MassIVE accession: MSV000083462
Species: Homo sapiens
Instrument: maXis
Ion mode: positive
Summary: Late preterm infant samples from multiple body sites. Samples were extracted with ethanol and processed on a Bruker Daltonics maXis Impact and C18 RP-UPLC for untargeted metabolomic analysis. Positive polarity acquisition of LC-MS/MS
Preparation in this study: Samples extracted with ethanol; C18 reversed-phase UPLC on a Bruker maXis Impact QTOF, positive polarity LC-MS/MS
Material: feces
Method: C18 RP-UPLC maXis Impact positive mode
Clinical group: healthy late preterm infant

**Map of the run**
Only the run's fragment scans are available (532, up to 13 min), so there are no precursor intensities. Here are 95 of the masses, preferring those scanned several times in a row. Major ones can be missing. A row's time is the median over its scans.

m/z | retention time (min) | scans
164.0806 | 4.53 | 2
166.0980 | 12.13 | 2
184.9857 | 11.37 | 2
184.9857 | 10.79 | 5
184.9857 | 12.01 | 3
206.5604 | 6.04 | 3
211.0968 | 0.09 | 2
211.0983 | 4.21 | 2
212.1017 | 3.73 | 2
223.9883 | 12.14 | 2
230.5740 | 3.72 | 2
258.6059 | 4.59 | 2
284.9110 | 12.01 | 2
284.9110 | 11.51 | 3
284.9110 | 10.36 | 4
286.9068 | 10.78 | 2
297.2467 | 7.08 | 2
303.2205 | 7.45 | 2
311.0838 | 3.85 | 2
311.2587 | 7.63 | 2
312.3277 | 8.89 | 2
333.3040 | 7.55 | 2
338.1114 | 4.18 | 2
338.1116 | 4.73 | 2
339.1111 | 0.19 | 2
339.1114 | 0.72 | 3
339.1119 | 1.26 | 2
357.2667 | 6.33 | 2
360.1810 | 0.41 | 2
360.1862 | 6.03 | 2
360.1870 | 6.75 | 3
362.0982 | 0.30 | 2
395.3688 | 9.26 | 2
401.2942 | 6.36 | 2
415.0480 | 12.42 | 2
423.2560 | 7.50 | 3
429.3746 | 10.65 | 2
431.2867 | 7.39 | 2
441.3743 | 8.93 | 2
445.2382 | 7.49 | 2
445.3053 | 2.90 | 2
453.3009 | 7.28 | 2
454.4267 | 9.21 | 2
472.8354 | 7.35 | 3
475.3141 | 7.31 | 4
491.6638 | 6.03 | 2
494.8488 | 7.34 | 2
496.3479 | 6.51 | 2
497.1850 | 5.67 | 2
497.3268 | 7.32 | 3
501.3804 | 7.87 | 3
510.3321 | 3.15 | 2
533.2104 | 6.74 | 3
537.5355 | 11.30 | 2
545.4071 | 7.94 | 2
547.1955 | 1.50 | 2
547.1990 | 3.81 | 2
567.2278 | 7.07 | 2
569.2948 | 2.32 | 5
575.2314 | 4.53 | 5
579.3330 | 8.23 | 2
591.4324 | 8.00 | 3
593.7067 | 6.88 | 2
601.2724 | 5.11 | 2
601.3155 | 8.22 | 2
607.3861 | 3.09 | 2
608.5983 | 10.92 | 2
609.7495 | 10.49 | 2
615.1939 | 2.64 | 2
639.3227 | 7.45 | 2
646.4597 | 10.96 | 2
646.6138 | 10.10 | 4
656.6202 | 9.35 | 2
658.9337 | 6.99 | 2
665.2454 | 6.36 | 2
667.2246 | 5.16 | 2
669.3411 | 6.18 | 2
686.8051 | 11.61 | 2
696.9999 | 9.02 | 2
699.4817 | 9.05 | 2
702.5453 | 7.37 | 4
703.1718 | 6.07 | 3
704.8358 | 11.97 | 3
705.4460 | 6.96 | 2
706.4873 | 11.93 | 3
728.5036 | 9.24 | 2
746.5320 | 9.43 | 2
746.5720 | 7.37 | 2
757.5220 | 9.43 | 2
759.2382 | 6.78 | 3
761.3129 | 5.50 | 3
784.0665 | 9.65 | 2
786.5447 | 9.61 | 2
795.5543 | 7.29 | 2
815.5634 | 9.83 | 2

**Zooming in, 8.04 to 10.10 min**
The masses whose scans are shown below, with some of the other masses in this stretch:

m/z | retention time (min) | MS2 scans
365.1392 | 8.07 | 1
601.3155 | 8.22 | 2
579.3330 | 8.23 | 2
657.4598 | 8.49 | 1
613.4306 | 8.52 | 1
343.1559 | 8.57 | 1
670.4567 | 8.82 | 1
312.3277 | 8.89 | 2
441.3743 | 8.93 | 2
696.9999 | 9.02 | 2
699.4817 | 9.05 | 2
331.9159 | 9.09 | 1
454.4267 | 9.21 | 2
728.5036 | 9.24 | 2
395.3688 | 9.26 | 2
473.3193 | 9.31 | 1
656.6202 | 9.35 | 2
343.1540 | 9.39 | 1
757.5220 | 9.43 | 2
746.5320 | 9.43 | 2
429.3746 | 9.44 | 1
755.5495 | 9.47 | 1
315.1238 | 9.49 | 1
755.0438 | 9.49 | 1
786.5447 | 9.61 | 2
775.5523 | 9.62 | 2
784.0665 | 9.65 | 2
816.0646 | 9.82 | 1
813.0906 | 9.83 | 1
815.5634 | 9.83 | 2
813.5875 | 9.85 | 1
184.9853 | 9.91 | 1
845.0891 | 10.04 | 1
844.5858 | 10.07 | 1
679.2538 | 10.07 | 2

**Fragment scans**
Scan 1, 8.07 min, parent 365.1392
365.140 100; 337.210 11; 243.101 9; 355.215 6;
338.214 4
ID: Ion formula probably C20H22NaO5+. This scan alone may not settle the call.

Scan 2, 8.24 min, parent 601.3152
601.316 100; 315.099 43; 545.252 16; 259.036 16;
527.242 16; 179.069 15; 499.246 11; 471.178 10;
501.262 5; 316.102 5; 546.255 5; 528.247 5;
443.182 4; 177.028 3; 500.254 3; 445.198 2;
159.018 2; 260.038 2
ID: Likely formula C28H51O10P ([M+Na]+, ion C28H51NaO10P+). This scan alone may not settle the call. (p = 0.78).
Peak assignments: 159.018 C4H9NaO3P+ | 177.028 C4H11NaO4P+ | 443.182 C19H33NaO8P+ (loss of C9H18O2) | 471.178 C20H33NaO9P+ (loss of C8H18O) | 527.242 C24H41NaO9P+ (loss of C4H10O) | 545.252 C24H43NaO10P+ (loss of C4H8) | 601.316 precursor

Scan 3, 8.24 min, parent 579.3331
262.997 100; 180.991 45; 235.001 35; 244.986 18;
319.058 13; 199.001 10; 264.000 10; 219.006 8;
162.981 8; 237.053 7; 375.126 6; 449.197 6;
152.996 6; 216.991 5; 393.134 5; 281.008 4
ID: Comes out with scan 2, and together they fit one molecule, C28H51O10P, as [M+Na]+ there and [M+H]+ here. That would make the ion C28H52O10P+.

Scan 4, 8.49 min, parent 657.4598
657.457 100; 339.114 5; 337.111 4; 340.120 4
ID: Ion formula probably C34H66NaO10+. This scan alone may not settle the call.

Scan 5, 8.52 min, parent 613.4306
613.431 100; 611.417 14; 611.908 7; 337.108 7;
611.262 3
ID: The ion is C32H62NaO9+. Another ion of the same compound would help confirm this.

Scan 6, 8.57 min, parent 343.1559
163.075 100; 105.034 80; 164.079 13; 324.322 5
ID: [M+H]+ of C20H22O5; best candidate, uncertain: Di(propylene glycol) dibenzoate, CC(COCC(C)OC(=O)c1ccccc1)OC(=O)c1ccccc1. (p = 0.61).
Peak assignments: 105.034 C7H5O+ | 163.075 C10H11O2+ (loss of C10H12O3)
Ranked candidates for C20H22O5 [M+H]+: Di(propylene glycol) dibenzoate, CC(COCC(C)OC(=O)c1ccccc1)OC(=O)c1ccccc1 61% | 2-(2-benzoyloxypropoxy)propyl benzoate, CC(COC(=O)c1ccccc1)OCC(C)OC(=O)c1ccccc1 11% | 3-(3-benzoyloxypropoxy)propyl benzoate, O=C(OCCCOCCCOC(=O)c1ccccc1)c1ccccc1 10% | 2-(1-benzoyloxypropan-2-yloxy)propyl benzoate, CC(COC(=O)c1ccccc1)OC(C)COC(=O)c1ccccc1 9% | not listed 9%

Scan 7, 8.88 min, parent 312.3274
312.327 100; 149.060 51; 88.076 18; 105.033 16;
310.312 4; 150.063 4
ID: Ion formula probably C20H42NO+. This scan alone may not settle the call.

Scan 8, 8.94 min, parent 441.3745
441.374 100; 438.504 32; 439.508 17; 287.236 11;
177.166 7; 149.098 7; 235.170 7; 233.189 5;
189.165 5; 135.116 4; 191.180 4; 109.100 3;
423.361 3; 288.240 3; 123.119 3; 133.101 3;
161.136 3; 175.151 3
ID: The ion is C30H49O2+. (p = 1.00).
Peak assignments: 109.100 C8H13+ | 133.101 C10H13+ | 135.116 C10H15+ | 149.098 C10H13O+ | 177.166 C13H21+ | 189.165 C14H21+ | 191.180 C14H23+ | 233.189 C16H25O+ | 235.170 C15H23O2+ | 287.236 C20H31O+ (loss of C10H18O) | 423.361 C30H47O+ (loss of H2O) | 441.374 precursor

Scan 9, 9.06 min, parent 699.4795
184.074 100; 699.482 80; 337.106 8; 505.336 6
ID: Tentatively the lipid PC 30:4 (C38H68NO8P, [M+H]+). What was isolated is the M+1 isotope of that ion. (p = 0.57)

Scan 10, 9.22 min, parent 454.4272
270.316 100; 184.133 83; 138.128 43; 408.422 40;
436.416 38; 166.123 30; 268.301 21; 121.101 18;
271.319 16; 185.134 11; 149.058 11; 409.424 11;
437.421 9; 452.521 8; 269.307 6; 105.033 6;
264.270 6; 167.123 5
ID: [M+H]+ of C28H55NO3; a weak lead is 10-(octadecylamino)-10-oxodecanoic acid, CCCCCCCCCCCCCCCCCCNC(=O)CCCCCCCCC(=O)O or something close to it. This scan alone may not settle the call. (p = 0.63).
Peak assignments: 105.033 C7H5O+ | 121.101 C9H13+ | 138.128 C9H16N+ | 166.123 C10H16NO+ | 184.133 C10H18NO2+ | 264.270 C18H34N+ (loss of C10H22O3) | 268.301 C18H38N+ (loss of C10H18O3) | 270.316 C18H40N+ (loss of C10H16O3) | 408.422 C27H54NO+ (loss of CH2O2) | 436.416 C28H54NO2+ (loss of H2O)

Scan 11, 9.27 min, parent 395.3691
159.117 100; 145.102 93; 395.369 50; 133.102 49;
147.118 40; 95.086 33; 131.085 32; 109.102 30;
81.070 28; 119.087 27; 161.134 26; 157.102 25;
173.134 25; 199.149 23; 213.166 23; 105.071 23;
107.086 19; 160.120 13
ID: Likely formula C29H50O2 ([M+H-2H2O]+, ion C29H47+). (p = 0.90).
Peak assignments: 81.070 C6H9+ | 95.086 C7H11+ | 105.071 C8H9+ | 107.086 C8H11+ | 109.102 C8H13+ | 119.087 C9H11+ | 131.085 C10H11+ | 133.102 C10H13+ | 145.102 C11H13+ | 147.118 C11H15+ | 157.102 C12H13+ | 159.117 C12H15+ | 161.134 C12H17+ | 173.134 C13H17+ | 199.149 C15H19+ (loss of C14H28) | 213.166 C16H21+ (loss of C13H26) | 395.369 precursor

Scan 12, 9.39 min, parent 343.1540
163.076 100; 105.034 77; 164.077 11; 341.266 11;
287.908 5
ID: [M+H]+ of C20H22O5; best candidate, uncertain: Di(propylene glycol) dibenzoate, CC(COCC(C)OC(=O)c1ccccc1)OC(=O)c1ccccc1. (p = 0.61).
Peak assignments: 105.034 C7H5O+ | 163.076 C10H11O2+ (loss of C10H12O3)
Ranked candidates for C20H22O5 [M+H]+: Di(propylene glycol) dibenzoate, CC(COCC(C)OC(=O)c1ccccc1)OC(=O)c1ccccc1 61% | 2-(2-benzoyloxypropoxy)propyl benzoate, CC(COC(=O)c1ccccc1)OCC(C)OC(=O)c1ccccc1 11% | 3-(3-benzoyloxypropoxy)propyl benzoate, O=C(OCCCOCCCOC(=O)c1ccccc1)c1ccccc1 10% | 2-(1-benzoyloxypropan-2-yloxy)propyl benzoate, CC(COC(=O)c1ccccc1)OC(C)COC(=O)c1ccccc1 9% | not listed 9%

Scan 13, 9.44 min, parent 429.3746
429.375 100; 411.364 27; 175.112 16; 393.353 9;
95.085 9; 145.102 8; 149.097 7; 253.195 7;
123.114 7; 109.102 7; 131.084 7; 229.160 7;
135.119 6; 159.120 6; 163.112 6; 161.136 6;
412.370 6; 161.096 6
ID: Likely formula C29H48O2 ([M+H]+, ion C29H49O2+). (p = 0.77).
Peak assignments: 95.085 C7H11+ | 109.102 C8H13+ | 131.084 C10H11+ | 135.119 C10H15+ | 145.102 C11H13+ | 149.097 C10H13O+ | 161.096 C11H13O+ | 163.112 C11H15O+ | 175.112 C12H15O+ | 229.160 C16H21O+ | 393.353 C29H45+ (loss of 2 H2O) | 411.364 C29H47O+ (loss of H2O) | 429.375 precursor
Ranked candidates for C29H48O2 [M+H]+: CCC(CCC(C)C1CCC2C3C(=O)C=C4CC(O)CCC4(C)C3CCC12C)C(C)C 12% | CCC(CCC(C)C1CCC2C3C(C=O)=C4CC(O)CCC4(C)C3CCC12C)C(C)C 8% | Stigmastane-3,6-dione, CCC(CCC(C)C1CCC2C3CC(=O)C4CC(=O)CCC4(C)C3CCC12C)C(C)C 4% | not listed 76%

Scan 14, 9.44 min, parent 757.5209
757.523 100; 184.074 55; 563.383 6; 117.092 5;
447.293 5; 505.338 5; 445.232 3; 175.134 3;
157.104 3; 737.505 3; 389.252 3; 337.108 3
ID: Ion formula probably C42H75N2NaO6P+. Another ion of the same compound would help confirm this. (p = 0.80).
Peak assignments: 117.092 C6H13O2+ | 175.134 C9H19O3+ | 757.523 precursor

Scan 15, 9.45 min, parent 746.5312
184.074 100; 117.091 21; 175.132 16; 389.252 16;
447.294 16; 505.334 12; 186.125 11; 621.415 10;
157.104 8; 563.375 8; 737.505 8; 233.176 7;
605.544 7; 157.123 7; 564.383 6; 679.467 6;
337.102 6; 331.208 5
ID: Tentative formulas, best first: C40H77NO9P+ 0.29.

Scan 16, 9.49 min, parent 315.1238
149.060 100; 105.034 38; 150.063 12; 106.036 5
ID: [M+H]+ of C18H18O5; probably Diethylene glycol dibenzoate, O=C(OCCOCCOC(=O)c1ccccc1)c1ccccc1 or a near isomer. (p = 0.89).
Peak assignments: 105.034 C7H5O+ | 149.060 C9H9O2+ (loss of C9H10O3)
Ranked candidates for C18H18O5 [M+H]+: Diethylene glycol dibenzoate, O=C(OCCOCCOC(=O)c1ccccc1)c1ccccc1 42% | not listed 58%

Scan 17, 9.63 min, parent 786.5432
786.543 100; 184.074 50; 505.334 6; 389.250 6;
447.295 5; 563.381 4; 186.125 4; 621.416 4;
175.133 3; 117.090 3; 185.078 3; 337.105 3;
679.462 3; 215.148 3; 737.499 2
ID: Ion formula probably C44H78NNaO7P+. Another ion of the same compound would help confirm this. (p = 0.77).
Peak assignments: 117.090 C6H13O2+ | 175.133 C9H19O3+ | 186.125 C11H17NNa+ | 786.543 precursor

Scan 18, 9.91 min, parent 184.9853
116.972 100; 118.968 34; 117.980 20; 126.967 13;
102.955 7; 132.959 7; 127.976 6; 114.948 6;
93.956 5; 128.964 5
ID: Reads as inorganic or metal-containing ion. (p = 0.80)

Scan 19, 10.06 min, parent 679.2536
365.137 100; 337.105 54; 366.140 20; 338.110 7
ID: Tentative formulas, best first: C40H39O10+ 0.13.

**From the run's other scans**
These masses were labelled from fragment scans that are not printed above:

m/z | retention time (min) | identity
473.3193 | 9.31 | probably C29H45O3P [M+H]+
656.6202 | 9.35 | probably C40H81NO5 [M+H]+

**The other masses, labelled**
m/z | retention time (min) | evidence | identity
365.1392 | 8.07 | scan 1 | tentatively C20H22NaO5+
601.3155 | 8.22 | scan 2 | probably C28H51O10P [M+Na]+
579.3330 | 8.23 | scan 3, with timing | probably [M+H]+ of the molecule that gives 601.3155 (C28H51O10P)
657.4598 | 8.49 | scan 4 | tentatively C34H66NaO10+
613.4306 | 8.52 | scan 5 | probably C32H62NaO9+
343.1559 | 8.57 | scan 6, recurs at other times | tentatively Di(propylene glycol) dibenzoate, C20H22O5 [M+H]+, usually a lab contaminant (perhaps background, or a peak's tail)
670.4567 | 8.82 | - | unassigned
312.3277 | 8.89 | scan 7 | tentatively C20H42NO+
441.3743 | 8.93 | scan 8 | C30H49O2+
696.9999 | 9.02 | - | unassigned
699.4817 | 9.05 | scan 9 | perhaps an isotope peak of C38H69NO8P+
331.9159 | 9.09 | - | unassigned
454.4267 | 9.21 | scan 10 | tentatively 10-(octadecylamino)-10-oxodecanoic acid or an isomer, C28H55NO3 [M+H]+, usually a lab contaminant
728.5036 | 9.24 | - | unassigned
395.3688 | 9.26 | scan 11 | probably C29H50O2 [M+H-2H2O]+
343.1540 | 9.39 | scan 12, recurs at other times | tentatively Di(propylene glycol) dibenzoate, C20H22O5 [M+H]+, usually a lab contaminant (perhaps background, or a peak's tail)
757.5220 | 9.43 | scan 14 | tentatively C42H75N2NaO6P+
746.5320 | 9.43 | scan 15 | unassigned
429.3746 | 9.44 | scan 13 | probably C29H48O2 [M+H]+
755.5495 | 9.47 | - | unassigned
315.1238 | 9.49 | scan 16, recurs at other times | likely Diethylene glycol dibenzoate or an isomer, C18H18O5 [M+H]+, usually a lab contaminant (perhaps background, or a peak's tail)
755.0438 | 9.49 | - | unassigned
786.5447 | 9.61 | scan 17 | tentatively C44H78NNaO7P+
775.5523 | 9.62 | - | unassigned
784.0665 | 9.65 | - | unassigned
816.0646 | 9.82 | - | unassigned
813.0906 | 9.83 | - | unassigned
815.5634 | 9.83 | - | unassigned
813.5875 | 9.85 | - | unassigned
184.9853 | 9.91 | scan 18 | probably an inorganic or metal-containing ion
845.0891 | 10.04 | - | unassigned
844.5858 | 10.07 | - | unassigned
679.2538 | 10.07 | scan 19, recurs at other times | unassigned (perhaps background, or a peak's tail)

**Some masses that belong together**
- At 8.22 min, 2 masses probably come from one molecule, C28H51O10P: 601.3155 [M+Na]+ and 579.3330 [M+H]+.